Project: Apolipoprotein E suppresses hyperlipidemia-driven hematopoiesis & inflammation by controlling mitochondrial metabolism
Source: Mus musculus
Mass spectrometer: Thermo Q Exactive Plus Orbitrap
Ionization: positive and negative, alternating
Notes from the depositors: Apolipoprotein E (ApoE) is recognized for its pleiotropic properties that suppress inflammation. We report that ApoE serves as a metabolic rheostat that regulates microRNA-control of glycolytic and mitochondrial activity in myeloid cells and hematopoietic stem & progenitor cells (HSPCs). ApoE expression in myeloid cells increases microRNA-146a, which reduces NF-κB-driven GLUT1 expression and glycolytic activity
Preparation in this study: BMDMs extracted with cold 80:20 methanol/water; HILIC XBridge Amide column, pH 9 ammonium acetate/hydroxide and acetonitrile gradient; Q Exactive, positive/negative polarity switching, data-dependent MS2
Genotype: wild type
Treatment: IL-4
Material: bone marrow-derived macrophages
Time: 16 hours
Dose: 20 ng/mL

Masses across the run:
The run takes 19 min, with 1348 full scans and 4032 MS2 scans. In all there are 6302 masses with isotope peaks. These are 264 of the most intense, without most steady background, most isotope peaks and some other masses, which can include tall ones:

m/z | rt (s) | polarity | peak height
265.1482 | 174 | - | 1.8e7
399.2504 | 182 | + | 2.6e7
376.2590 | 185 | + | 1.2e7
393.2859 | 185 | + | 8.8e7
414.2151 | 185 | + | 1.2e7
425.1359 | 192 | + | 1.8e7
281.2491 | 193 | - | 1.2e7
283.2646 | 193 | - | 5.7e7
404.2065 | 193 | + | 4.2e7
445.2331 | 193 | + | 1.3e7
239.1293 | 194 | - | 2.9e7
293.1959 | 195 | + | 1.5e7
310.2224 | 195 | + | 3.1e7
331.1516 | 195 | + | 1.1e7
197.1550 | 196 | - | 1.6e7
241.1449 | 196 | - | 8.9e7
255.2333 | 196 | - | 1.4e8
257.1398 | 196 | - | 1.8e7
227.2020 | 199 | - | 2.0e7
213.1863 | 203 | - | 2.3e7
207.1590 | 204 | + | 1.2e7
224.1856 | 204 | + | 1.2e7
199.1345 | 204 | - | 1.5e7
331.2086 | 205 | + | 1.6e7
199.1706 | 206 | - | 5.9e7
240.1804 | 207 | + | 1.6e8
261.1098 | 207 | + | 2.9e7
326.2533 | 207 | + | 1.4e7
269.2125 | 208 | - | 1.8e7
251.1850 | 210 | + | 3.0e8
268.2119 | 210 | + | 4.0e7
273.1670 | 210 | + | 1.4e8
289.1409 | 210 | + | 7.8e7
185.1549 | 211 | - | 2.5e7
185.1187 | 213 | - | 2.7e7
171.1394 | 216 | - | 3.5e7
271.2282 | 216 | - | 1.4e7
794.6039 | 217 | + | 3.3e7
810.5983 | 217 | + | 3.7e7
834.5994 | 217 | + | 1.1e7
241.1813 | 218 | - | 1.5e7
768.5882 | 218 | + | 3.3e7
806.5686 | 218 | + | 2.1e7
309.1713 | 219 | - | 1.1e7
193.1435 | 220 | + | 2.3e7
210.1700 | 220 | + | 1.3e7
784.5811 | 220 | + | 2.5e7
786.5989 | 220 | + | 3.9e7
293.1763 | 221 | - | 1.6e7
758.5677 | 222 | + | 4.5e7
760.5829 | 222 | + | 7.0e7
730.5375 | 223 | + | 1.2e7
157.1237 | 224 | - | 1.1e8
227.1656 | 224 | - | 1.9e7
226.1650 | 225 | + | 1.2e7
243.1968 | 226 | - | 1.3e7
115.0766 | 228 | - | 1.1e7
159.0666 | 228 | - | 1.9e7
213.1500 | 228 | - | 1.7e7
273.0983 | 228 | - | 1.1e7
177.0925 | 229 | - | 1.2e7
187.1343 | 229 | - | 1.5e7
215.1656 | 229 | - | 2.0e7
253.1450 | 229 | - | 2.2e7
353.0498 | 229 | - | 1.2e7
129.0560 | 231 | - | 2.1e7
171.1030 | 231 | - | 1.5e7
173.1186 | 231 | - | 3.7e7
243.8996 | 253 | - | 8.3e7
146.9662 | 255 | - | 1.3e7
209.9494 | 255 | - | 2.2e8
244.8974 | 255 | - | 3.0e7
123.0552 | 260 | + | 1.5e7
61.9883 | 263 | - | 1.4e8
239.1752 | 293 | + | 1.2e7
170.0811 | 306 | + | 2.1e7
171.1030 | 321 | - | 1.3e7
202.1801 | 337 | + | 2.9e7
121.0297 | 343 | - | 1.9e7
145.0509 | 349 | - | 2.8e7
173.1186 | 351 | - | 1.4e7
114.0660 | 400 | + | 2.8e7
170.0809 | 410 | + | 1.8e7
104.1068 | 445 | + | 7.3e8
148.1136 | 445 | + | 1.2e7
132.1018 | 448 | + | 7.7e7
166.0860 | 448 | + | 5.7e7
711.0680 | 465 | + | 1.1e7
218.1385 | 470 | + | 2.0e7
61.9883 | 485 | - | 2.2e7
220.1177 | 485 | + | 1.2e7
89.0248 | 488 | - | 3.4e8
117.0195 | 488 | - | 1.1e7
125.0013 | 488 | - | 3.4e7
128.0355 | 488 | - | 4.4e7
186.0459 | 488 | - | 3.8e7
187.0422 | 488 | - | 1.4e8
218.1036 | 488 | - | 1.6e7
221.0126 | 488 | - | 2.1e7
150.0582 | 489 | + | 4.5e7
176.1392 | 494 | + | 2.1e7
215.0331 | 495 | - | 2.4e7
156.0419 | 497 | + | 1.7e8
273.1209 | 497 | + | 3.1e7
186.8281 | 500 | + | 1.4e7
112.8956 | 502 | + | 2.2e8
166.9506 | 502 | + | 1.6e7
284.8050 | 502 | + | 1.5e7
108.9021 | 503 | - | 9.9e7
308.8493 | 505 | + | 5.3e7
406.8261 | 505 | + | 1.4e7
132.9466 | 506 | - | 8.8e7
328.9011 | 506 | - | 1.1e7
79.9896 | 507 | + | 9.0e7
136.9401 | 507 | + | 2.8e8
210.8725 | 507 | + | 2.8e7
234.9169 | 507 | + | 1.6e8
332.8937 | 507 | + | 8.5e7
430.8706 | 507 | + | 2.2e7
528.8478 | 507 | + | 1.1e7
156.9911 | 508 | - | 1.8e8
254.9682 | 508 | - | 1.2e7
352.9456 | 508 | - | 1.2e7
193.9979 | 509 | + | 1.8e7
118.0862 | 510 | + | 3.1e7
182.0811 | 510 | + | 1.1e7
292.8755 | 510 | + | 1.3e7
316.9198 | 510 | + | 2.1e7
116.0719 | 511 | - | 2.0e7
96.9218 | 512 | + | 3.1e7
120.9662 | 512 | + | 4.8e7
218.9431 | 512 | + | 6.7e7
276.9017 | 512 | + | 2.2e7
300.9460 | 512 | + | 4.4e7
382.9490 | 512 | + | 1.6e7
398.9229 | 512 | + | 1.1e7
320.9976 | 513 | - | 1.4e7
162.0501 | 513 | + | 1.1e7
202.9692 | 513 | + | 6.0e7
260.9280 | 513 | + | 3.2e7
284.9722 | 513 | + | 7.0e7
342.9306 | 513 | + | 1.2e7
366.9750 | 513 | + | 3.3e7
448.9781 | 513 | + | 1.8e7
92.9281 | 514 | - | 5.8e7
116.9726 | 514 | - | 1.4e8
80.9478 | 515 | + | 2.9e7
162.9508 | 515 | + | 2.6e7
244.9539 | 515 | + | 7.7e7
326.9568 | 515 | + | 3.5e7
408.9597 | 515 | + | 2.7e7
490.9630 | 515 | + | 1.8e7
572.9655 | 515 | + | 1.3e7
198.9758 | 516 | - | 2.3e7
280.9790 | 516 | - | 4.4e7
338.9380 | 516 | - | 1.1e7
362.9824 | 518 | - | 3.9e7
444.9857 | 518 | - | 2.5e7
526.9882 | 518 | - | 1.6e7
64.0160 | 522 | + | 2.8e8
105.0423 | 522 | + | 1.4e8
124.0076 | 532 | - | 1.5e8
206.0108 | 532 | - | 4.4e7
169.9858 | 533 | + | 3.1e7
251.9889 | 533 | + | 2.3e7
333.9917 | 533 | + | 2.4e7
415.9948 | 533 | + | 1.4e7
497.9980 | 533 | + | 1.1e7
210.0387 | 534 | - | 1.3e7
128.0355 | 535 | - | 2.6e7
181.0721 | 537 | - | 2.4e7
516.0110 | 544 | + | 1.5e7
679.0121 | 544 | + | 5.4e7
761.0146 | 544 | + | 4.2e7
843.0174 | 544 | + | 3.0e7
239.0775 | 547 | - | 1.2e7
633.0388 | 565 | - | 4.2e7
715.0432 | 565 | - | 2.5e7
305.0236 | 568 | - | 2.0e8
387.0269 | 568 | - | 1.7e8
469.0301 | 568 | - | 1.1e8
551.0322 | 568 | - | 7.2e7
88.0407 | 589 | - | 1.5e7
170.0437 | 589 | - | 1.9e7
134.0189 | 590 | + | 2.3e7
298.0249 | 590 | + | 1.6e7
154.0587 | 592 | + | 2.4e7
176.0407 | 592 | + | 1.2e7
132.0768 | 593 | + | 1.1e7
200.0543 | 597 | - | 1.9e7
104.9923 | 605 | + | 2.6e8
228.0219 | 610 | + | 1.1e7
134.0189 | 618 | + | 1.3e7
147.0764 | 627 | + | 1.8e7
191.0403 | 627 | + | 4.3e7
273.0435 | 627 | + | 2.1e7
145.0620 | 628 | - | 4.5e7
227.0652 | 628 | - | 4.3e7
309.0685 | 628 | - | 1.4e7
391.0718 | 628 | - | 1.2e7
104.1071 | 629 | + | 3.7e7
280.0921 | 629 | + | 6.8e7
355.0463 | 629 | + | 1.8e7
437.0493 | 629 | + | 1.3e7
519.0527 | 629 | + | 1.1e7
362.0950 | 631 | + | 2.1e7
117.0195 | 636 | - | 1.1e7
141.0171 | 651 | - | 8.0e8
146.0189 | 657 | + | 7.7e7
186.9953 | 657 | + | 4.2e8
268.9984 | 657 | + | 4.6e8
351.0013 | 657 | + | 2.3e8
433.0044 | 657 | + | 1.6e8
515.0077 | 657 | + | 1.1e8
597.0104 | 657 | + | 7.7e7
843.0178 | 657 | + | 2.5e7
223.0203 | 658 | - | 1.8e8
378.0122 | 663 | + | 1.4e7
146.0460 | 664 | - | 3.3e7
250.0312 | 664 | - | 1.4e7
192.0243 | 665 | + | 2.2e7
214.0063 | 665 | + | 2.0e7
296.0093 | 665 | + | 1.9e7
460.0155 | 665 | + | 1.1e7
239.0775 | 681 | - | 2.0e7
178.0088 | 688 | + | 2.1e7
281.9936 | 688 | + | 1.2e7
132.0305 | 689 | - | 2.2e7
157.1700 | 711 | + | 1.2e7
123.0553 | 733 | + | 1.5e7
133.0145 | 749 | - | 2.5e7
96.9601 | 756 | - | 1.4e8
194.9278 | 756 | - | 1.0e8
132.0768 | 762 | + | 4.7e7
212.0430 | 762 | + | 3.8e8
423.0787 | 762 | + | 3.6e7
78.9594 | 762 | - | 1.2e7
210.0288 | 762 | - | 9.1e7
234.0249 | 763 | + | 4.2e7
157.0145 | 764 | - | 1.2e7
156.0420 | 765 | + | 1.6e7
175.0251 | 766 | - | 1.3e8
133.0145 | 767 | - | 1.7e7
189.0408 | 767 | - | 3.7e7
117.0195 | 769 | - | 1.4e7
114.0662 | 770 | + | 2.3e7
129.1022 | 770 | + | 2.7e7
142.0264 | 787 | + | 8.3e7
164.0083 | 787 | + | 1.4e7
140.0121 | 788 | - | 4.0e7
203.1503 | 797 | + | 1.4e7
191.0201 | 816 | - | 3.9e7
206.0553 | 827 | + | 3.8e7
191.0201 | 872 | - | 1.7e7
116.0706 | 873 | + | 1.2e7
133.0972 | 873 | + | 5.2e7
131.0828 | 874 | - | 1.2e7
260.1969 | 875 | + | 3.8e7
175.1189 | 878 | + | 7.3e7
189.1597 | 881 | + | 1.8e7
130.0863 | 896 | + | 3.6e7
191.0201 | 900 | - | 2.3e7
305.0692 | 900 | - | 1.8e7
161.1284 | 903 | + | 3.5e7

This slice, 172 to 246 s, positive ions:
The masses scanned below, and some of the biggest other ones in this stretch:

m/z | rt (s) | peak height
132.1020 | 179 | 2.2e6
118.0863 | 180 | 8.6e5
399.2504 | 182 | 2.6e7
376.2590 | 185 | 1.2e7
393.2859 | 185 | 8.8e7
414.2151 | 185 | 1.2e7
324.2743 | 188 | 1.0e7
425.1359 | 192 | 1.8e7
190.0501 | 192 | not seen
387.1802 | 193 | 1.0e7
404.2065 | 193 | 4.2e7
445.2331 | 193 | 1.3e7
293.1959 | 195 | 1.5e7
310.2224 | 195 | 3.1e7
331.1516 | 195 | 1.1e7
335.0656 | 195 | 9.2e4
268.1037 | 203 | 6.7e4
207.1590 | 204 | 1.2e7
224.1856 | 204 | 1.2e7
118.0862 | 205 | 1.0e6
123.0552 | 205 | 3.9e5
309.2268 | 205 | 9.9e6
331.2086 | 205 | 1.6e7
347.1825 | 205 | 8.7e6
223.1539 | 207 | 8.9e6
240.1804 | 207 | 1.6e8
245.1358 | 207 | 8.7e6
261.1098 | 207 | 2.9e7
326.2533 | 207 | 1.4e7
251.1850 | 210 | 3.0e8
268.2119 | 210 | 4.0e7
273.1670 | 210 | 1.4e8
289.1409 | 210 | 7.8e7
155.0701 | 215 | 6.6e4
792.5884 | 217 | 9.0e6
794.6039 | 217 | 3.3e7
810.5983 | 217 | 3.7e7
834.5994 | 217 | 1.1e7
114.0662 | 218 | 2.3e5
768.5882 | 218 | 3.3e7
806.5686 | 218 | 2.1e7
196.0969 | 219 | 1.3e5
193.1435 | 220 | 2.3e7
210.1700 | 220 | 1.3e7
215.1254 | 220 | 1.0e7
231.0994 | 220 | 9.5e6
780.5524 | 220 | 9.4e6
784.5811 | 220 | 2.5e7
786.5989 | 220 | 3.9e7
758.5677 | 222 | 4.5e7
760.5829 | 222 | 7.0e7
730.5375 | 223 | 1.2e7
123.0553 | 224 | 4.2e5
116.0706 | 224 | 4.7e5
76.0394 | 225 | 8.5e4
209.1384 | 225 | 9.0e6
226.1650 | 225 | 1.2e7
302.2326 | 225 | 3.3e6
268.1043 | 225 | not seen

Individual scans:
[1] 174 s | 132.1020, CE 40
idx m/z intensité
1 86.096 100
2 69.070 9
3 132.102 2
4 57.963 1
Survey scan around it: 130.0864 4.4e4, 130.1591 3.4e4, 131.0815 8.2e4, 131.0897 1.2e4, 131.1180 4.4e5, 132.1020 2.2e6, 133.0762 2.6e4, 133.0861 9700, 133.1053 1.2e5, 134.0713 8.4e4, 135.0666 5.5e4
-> C6H14NO2+; most likely C6H13NO2 as [M+H]+. No structure assigned. Confidence 0.90. Likely class: Carboxylic acids and derivatives.
Possible structures for C6H13NO2 [M+H]+ (probability): Leucine, CC(C)CC(N)C(=O)O 0.34; Isoleucine, CCC(C)C(N)C(=O)O 0.09; Norleucine, CCCCC(N)C(=O)O 0.04; other 0.53
Annotated peaks: 69.070 = C5H9+ (CH5NO2 lost); 86.096 = C5H12N+ (CH2O2 lost); 132.102 = precursor

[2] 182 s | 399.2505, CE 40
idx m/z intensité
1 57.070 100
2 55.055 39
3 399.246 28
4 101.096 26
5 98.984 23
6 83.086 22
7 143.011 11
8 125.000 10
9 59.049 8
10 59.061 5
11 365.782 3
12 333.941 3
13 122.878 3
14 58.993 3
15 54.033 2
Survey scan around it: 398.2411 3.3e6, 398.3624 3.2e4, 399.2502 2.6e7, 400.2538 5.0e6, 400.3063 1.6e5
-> Tri(butoxyethyl)phosphate, C18H39O7P, [M+H]+, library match (level 2). SMILES CCCCOCCOP(=O)(OCCOCCCC)OCCOCCCC.
Annotated peaks: 55.055 = C4H7+; 57.070 = C4H9+; 59.049 = C3H7O+; 83.086 = C6H11+; 98.984 = H4O4P+; 101.096 = C6H13O+; 125.000 = C2H6O4P+; 143.011 = C2H8O5P+

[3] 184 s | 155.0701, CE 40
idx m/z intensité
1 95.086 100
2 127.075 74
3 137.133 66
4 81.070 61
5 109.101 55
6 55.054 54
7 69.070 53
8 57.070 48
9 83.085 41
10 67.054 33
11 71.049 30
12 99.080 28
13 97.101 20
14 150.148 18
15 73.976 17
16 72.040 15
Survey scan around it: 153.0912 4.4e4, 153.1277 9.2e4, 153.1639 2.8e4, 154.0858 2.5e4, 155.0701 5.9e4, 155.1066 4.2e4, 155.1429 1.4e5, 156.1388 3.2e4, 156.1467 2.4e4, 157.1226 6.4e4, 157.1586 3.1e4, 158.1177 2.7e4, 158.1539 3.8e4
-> Ion formula C8H11O3+; adduct and structure open. Confidence 1.00.
Possible structures for C8H10O3 [M+H]+ (probability): hexahydrophthalic anhydride, O=C1OC(=O)C2CCCCC12 0.07; Hydroxytyrosol, OCCc1ccc(O)c(O)c1 0.06; other 0.87
Annotated peaks: 55.054 = C4H7+; 57.070 = C4H9+ (C4H2O3 lost); 67.054 = C5H7+ (C3H4O3 lost); 69.070 = C5H9+ (C3H2O3 lost); 71.049 = C4H7O+ (C4H4O2 lost); 81.070 = C6H9+ (C2H2O3 lost); 83.085 = C6H11+ (C2O3 lost); 99.080 = C6H11O+ (C2O2 lost); 127.075 = C7H11O2+ (CO lost)

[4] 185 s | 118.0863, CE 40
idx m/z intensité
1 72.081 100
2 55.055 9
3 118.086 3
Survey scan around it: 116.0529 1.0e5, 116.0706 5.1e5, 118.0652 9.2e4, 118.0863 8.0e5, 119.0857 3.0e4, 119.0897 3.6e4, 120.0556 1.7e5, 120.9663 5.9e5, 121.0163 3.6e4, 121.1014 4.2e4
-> Ion formula C5H12NO2+; adduct and structure open. Confidence 1.00. Likely class: Carboxylic acids and derivatives.
Annotated peaks: 55.055 = C4H7+ (CH5NO2 lost); 72.081 = C4H10N+ (CH2O2 lost); 118.086 = precursor

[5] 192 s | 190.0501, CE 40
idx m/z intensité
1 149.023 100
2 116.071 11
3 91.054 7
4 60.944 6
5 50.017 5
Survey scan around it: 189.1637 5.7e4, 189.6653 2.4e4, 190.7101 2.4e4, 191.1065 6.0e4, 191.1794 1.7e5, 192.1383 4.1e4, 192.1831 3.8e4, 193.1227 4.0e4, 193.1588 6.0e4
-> Ion formula C10H8NO3+; adduct and structure open. Confidence 0.91.
Annotated peaks: 91.054 = C7H7+ (C3HNO3 lost); 149.023 = C8H5O3+ (C2H3N lost)

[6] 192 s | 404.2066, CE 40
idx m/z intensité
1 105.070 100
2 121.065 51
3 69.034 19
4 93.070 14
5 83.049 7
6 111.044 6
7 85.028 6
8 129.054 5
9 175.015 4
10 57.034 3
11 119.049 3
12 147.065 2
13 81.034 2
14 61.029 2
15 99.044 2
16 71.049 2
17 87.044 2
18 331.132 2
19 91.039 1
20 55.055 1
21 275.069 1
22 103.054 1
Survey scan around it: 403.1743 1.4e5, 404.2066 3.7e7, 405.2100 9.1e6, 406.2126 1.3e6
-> C22H30NO6+; most likely C22H26O6 as [M+NH4]+. No structure assigned. Confidence 0.98.
Possible structures for C22H26O6 [M+NH4]+ (probability): Cc1ccc(C2OC3COC(c4ccc(C)cc4)OC3C(C(O)CO)O2)cc1 0.41; Cc1ccc(C2OCC(C(O)C(O)C3COC(c4ccc(C)cc4)O3)O2)cc1 0.09; Cc1ccccc1C1OC2COC(c3ccccc3C)OC2C(C(O)CO)O1 0.04; Cc1ccc(C2OCC(C3OC(c4ccc(C)cc4)OC3C(O)CO)O2)cc1 0.03; other 0.43
Annotated peaks: 69.034 = C4H5O+; 83.049 = C5H7O+; 85.028 = C4H5O2+; 93.070 = C7H9+; 105.070 = C8H9+; 111.044 = C6H7O2+; 121.065 = C8H9O+; 129.054 = C6H9O3+

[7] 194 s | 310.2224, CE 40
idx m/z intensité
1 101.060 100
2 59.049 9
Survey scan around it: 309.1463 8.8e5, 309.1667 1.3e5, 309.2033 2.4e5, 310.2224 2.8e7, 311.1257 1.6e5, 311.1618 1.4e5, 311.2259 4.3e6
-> C14H32NO6+; most likely C14H28O6 as [M+NH4]+. No structure assigned. Confidence 0.99.
Annotated peaks: 59.049 = C3H7O+; 101.060 = C5H9O2+

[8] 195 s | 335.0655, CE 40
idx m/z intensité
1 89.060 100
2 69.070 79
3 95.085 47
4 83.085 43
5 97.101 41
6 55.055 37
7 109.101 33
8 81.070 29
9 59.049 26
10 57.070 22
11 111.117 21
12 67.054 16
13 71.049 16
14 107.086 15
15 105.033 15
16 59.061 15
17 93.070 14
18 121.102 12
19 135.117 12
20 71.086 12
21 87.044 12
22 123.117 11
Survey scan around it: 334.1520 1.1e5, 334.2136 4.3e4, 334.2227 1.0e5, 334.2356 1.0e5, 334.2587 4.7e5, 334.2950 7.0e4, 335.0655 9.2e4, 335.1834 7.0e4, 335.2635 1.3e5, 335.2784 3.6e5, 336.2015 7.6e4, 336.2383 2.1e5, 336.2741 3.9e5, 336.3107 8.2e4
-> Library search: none. Ranked ion formulas (unconfirmed): C10H15N4O7S+ 0.43. By mass alone: 123.117 C9H15+, 121.102 C9H13+, 111.117 C8H15+, 109.101 C8H13+, 107.086 C8H11+, 97.101 C7H13+, 95.085 C7H11+, 93.070 C7H9+, 89.060 C4H9O2+, 87.044 C4H7O2+, 83.085 C6H11+, 81.070 C6H9+, 71.086 C5H11+, 69.070 C5H9+, 67.054 C5H7+, 59.061 C2H7N2+, 59.049 C3H7O+, 57.070 C4H9+, 55.055 C4H7+. Often a marker: 89.060 (polyethylene glycol unit); isomers are possible. The spectrum may be mixed.

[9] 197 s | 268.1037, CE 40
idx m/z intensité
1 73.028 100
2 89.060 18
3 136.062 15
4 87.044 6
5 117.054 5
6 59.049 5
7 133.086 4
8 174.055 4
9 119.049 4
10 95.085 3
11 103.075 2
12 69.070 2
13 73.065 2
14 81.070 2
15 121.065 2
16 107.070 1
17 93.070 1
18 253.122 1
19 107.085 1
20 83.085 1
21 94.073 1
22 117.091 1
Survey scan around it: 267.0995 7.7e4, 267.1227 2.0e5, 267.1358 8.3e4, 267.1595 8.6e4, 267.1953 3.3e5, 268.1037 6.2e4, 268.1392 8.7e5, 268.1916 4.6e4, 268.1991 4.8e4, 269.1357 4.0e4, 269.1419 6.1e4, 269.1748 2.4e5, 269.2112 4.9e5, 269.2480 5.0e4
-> C10H14N5O4+; most likely C10H13N5O4 as [M+H]+. No structure assigned. Confidence 0.92.
Possible structures for C10H13N5O4 [M+H]+ (probability): Adenosine, Nc1ncnc2c1ncn2C1OC(CO)C(O)C1O 0.10; other 0.90
Annotated peaks: 59.049 = C3H7O+; 73.028 = C3H5O2+; 87.044 = C4H7O2+; 89.060 = C4H9O2+; 117.054 = C5H9O3+; 136.062 = C5H6N5+

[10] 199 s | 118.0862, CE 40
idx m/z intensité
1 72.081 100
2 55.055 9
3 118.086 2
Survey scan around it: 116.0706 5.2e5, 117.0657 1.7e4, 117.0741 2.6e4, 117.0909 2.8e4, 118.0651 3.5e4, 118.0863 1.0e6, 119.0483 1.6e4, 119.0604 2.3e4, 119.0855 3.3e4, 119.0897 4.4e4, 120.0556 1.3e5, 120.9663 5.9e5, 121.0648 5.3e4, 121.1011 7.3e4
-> Ion formula C5H12NO2+; adduct and structure open. Confidence 1.00. Likely class: Carboxylic acids and derivatives.
Annotated peaks: 55.055 = C4H7+ (CH5NO2 lost); 72.081 = C4H10N+ (CH2O2 lost); 118.086 = precursor

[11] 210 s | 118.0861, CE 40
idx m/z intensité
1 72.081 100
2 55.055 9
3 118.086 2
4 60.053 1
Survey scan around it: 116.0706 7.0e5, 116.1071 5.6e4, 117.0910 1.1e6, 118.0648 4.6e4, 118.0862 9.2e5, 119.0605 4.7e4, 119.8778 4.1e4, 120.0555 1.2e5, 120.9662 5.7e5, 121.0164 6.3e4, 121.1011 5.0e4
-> Ion formula C5H12NO2+; adduct and structure open. Confidence 1.00. Likely class: Carboxylic acids and derivatives.
Annotated peaks: 55.055 = C4H7+ (CH5NO2 lost); 72.081 = C4H10N+ (CH2O2 lost); 118.086 = precursor

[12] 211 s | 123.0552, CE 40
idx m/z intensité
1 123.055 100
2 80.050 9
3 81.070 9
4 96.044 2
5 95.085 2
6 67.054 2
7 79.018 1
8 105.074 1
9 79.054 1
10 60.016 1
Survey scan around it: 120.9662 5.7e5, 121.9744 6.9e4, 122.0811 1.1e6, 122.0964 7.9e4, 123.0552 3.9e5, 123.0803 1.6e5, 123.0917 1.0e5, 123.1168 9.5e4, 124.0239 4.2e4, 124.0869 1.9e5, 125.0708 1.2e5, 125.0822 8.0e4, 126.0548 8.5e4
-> Nicotinamide, NC(=O)c1cccnc1; C6H6N2O, [M+H]+. No standard was run. Confidence 0.93. Likely class: Pyridines and derivatives.
Possible structures for C6H6N2O [M+H]+ (probability): Nicotinamide, NC(=O)c1cccnc1 0.93; other 0.07
Annotated peaks: 67.054 = C5H7+ (CN2O lost); 79.018 = C5H3O+ (CH4N2 lost); 80.050 = C5H6N+ (HNCO lost); 96.044 = C5H6NO+ (HCN lost); 123.055 = precursor

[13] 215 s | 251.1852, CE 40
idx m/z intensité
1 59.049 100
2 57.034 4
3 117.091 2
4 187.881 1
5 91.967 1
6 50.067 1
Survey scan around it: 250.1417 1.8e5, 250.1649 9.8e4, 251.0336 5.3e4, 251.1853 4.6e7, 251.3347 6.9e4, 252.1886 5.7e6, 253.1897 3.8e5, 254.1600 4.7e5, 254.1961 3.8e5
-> Tentatively Tetrapropylene glycol, CC(O)COC(C)COC(C)COC(C)CO (C12H26O5, [M+H]+). Confidence 0.52.
Possible structures for C12H26O5 [M+H]+ (probability): Tetrapropylene glycol, CC(O)COC(C)COC(C)COC(C)CO 0.52; CC(O)COCC(C)OC(C)COCC(C)O 0.07; 1-[2-[2-(2-hydroxypropoxy)propoxy]propoxy]propan-2-ol, CC(O)COCC(C)OCC(C)OCC(C)O 0.06; 3-[3-[3-(3-hydroxypropoxy)propoxy]propoxy]propan-1-ol, OCCCOCCCOCCCOCCCO 0.04; other 0.31
Annotated peaks: 57.034 = C3H5O+; 59.049 = C3H7O+

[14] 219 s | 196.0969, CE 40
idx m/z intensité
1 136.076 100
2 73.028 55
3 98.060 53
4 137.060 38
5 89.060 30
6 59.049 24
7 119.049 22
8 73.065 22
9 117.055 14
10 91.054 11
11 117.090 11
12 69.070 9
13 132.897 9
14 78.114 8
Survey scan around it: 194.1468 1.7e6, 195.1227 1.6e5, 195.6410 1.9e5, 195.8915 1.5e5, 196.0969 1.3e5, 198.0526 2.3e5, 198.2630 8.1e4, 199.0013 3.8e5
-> Ion formula C10H14NO3+; adduct and structure open. Confidence 0.99.
Possible structures for C10H13NO3 [M+H]+ (probability): Tyrosine methyl ester, COC(=O)C(N)Cc1ccc(O)cc1 0.26; N-Acetyldopamine, CC(=O)NCCc1ccc(O)c(O)c1 0.06; other 0.68
Annotated peaks: 59.049 = C3H7O+; 69.070 = C5H9+; 73.028 = C3H5O2+; 73.065 = C4H9O+; 89.060 = C4H9O2+; 91.054 = C7H7+; 98.060 = C5H8NO+ (C5H6O2 lost); 117.055 = C5H9O3+ (C5H5N lost); 119.049 = C8H7O+ (C2H7NO2 lost); 136.076 = C8H10NO+ (C2H4O2 lost); 137.060 = C8H9O2+ (C2H5NO lost)

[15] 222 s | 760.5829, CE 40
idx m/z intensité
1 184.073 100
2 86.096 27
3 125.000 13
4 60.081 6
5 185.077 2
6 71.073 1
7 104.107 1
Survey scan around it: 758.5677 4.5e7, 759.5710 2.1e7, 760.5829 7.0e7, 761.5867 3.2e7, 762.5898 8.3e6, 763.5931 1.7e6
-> Lipid: PC 34:1 (C42H82NO8P, [M+H]+). Only the total of carbons and double bonds is known.
Annotated peaks: 60.081 = C3H10N+; 86.096 = C5H12N+; 125.000 = C2H6O4P+; 184.073 = C5H15NO4P+

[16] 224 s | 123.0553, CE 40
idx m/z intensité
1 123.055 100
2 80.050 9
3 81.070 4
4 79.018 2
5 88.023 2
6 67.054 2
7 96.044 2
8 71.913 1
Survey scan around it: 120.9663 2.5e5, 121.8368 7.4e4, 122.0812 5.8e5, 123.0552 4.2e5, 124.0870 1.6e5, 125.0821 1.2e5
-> Tentatively Nicotinamide, NC(=O)c1cccnc1 (C6H6N2O, [M+H]+). Confidence 0.56. Likely class: Pyridines and derivatives.
Possible structures for C6H6N2O [M+H]+ (probability): Nicotinamide, NC(=O)c1cccnc1 0.56; Isonicotinamide, NC(=O)c1ccncc1 0.21; 4H-pyrrolo[1,2-e][1,2,5]oxadiazine, C1=NOc2cccn2C1 0.05; other 0.18
Annotated peaks: 67.054 = C5H7+ (CN2O lost); 79.018 = C5H3O+ (CH4N2 lost); 80.050 = C5H6N+ (HNCO lost); 96.044 = C5H6NO+ (HCN lost); 123.055 = precursor

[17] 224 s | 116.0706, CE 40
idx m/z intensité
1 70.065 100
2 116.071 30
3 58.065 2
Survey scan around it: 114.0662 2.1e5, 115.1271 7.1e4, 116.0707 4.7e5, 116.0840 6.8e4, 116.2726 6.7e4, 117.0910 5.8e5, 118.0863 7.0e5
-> [M+H]+ of C5H9NO2; probably Proline, O=C(O)C1CCCN1 or a near isomer. Confidence 0.84. Likely class: Carboxylic acids and derivatives.
Possible structures for C5H9NO2 [M+H]+ (probability): Proline, O=C(O)C1CCCN1 0.49; other 0.51
Annotated peaks: 70.065 = C4H8N+ (CH2O2 lost); 116.071 = precursor

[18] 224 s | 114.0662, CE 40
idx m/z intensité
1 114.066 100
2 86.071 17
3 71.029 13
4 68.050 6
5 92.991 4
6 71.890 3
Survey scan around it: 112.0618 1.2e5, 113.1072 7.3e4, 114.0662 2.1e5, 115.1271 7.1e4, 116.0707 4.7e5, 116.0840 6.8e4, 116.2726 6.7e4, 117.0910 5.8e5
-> C4H8N3O+; most likely C4H7N3O as [M+H]+. No structure assigned.

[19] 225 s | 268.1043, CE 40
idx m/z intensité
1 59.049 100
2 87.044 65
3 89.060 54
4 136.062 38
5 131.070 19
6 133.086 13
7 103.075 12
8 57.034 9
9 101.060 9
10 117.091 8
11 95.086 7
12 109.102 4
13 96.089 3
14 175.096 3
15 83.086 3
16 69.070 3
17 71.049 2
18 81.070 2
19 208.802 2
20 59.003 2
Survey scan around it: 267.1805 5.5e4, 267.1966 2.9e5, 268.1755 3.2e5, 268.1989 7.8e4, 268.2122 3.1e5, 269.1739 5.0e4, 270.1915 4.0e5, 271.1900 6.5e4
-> Tentatively Adenosine, Nc1ncnc2c1ncn2C1OC(CO)C(O)C1O or a related isomer (C10H13N5O4, [M+H]+). A better scan would help confirm this. Confidence 0.52.
Possible structures for C10H13N5O4 [M+H]+ (probability): Adenosine, Nc1ncnc2c1ncn2C1OC(CO)C(O)C1O 0.18; other 0.82
Annotated peaks: 57.034 = C3H5O+; 59.049 = C3H7O+; 87.044 = C4H7O2+; 89.060 = C4H9O2+; 95.086 = C7H11+; 101.060 = C5H9O2+; 103.075 = C5H11O2+; 131.070 = C6H11O3+; 136.062 = C5H6N5+

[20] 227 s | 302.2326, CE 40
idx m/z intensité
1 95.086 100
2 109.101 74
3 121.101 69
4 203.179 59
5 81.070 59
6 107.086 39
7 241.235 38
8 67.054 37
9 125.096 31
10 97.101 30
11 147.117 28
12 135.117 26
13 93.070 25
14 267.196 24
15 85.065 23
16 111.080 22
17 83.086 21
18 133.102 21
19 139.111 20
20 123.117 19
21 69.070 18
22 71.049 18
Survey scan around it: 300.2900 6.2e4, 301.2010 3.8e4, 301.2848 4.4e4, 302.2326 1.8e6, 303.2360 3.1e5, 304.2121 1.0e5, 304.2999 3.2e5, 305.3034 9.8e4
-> C16H32NO4+; most likely C16H28O4 as [M+NH4]+. No structure assigned. Confidence 0.96.
Annotated peaks: 67.054 = C5H7+; 69.070 = C5H9+; 71.049 = C4H7O+; 81.070 = C6H9+; 83.086 = C6H11+; 85.065 = C5H9O+; 93.070 = C7H9+; 95.086 = C7H11+; 97.101 = C7H13+; 107.086 = C8H11+; 109.101 = C8H13+; 111.080 = C7H11O+; 121.101 = C9H13+; 123.117 = C9H15+; 125.096 = C8H13O+; 133.102 = C10H13+; 135.117 = C10H15+; 139.111 = C9H15O+; 147.117 = C11H15+; 203.179 = C15H23+; 267.196 = C16H27O3+ (H2O + NH3 lost)

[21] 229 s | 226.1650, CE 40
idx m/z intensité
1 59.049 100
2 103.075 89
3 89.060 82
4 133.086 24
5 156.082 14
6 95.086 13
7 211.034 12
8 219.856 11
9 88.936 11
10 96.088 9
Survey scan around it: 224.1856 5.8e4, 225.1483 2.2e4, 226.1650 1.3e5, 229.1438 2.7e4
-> Likely COCCOCCOCCOCCO (C9H20O5, [M+NH4]+). Confidence 0.80.
Possible structures for C9H20O5 [M+NH4]+ (probability): COCCOCCOCCOCCO 0.80; other 0.20
Annotated peaks: 59.049 = C3H7O+; 89.060 = C4H9O2+; 95.086 = C7H11+; 103.075 = C5H11O2+; 133.086 = C6H13O3+

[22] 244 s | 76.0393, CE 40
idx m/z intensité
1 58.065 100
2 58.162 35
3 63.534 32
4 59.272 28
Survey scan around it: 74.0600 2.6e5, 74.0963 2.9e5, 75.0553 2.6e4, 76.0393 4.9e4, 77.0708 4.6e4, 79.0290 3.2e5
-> Ion formula probably C2H6NO2+. A better scan would help confirm this. Much of the strong signal is not assigned to this ion.

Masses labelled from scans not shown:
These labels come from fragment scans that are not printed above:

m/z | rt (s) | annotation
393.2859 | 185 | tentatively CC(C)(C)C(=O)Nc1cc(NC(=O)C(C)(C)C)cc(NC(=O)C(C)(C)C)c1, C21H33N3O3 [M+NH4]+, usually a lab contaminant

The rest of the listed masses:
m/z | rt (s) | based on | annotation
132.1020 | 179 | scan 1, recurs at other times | probably C6H13NO2 [M+H]+ (perhaps background, or a peak's tail)
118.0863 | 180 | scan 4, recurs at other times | C5H12NO2+ (perhaps background, or a peak's tail)
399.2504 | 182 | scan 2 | putatively Tri(butoxyethyl)phosphate, C18H39O7P [M+H]+, usually a lab contaminant
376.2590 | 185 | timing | probably [M+H]+ of the molecule that gives 393.2859 (C21H33N3O3), usually a lab contaminant
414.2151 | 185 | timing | probably [M+K]+ of the molecule that gives 393.2859 (C21H33N3O3), usually a lab contaminant
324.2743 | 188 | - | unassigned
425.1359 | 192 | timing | probably [M+K]+ of the molecule that gives 404.2065 (C22H26O6)
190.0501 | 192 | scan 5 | C10H8NO3+ (not in the survey scan, so doubtful)
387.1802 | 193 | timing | probably [M+H]+ of the molecule that gives 404.2065 (C22H26O6)
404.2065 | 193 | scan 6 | probably C22H26O6 [M+NH4]+
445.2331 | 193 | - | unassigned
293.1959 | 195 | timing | probably [M+H]+ of the molecule that gives 310.2224 (C14H28O6)
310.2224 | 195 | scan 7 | probably C14H28O6 [M+NH4]+
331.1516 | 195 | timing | probably [M+K]+ of the molecule that gives 310.2224 (C14H28O6)
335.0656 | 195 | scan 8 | unassigned
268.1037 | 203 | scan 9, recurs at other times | probably C10H13N5O4 [M+H]+ (perhaps background, or a peak's tail)
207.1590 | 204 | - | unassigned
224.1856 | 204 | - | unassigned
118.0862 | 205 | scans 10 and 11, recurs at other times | C5H12NO2+ (perhaps background, or a peak's tail)
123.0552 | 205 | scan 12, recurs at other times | Nicotinamide, C6H6N2O [M+H]+ (perhaps background, or a peak's tail)
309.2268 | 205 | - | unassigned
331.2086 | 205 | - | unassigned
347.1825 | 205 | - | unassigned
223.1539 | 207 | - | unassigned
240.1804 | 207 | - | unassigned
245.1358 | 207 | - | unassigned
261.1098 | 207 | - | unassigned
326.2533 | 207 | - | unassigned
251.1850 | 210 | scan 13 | tentatively Tetrapropylene glycol, C12H26O5 [M+H]+, usually a lab contaminant
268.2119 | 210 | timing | probably [M+NH4]+ of the molecule that gives 251.1850 (tentatively Tetrapropylene glycol), usually a lab contaminant
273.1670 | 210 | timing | probably [M+Na]+ of the molecule that gives 251.1850 (tentatively Tetrapropylene glycol), usually a lab contaminant
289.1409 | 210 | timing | probably [M+K]+ of the molecule that gives 251.1850 (tentatively Tetrapropylene glycol), usually a lab contaminant
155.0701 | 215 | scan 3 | C8H11O3+
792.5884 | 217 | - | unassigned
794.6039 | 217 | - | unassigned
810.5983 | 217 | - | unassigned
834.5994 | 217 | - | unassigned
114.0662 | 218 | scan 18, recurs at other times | probably C4H7N3O [M+H]+ (perhaps background, or a peak's tail)
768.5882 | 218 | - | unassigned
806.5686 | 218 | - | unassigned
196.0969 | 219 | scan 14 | C10H14NO3+
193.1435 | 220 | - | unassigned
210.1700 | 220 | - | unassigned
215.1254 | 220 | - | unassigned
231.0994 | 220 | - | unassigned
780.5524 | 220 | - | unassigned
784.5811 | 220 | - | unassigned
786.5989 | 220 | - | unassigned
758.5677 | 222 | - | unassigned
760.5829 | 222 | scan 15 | PC 34:1, C42H82NO8P [M+H]+
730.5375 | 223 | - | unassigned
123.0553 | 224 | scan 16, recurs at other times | tentatively Nicotinamide, C6H6N2O [M+H]+ (perhaps background, or a peak's tail)
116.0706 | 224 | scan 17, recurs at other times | likely Proline or an isomer, C5H9NO2 [M+H]+ (perhaps background, or a peak's tail)
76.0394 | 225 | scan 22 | tentatively C2H6NO2+ (the spectrum may be mixed)
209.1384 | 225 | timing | probably [M+H]+ of the molecule that gives 226.1650 (likely COCCOCCOCCOCCO), usually a lab contaminant
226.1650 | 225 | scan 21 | likely COCCOCCOCCOCCO, C9H20O5 [M+NH4]+, usually a lab contaminant
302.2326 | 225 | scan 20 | probably C16H28O4 [M+NH4]+
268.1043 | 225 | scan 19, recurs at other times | tentatively Adenosine or an isomer, C10H13N5O4 [M+H]+ (not in the survey scan, so doubtful) (perhaps background, or a peak's tail)

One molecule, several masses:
- At 185 s, 3 masses probably come from one molecule, tentatively CC(C)(C)C(=O)Nc1cc(NC(=O)C(C)(C)C)cc(NC(=O)C(C)(C)C)c1 (C21H33N3O3), usually a lab contaminant: 393.2859 [M+NH4]+, 376.2590 [M+H]+ and 414.2151 [M+K]+.
- At 193 s, 3 masses probably come from one molecule, C22H26O6: 404.2065 [M+NH4]+, 387.1802 [M+H]+ and 425.1359 [M+K]+.
- At 195 s, 3 masses probably come from one molecule, C14H28O6: 310.2224 [M+NH4]+, 293.1959 [M+H]+ and 331.1516 [M+K]+.
- At 210 s, 4 masses probably come from one molecule, tentatively Tetrapropylene glycol (C12H26O5), usually a lab contaminant: 251.1850 [M+H]+, 273.1670 [M+Na]+, 268.2119 [M+NH4]+ and 289.1409 [M+K]+.
- At 225 s, 2 masses probably come from one molecule, likely COCCOCCOCCOCCO (C9H20O5), usually a lab contaminant: 226.1650 [M+NH4]+ and 209.1384 [M+H]+.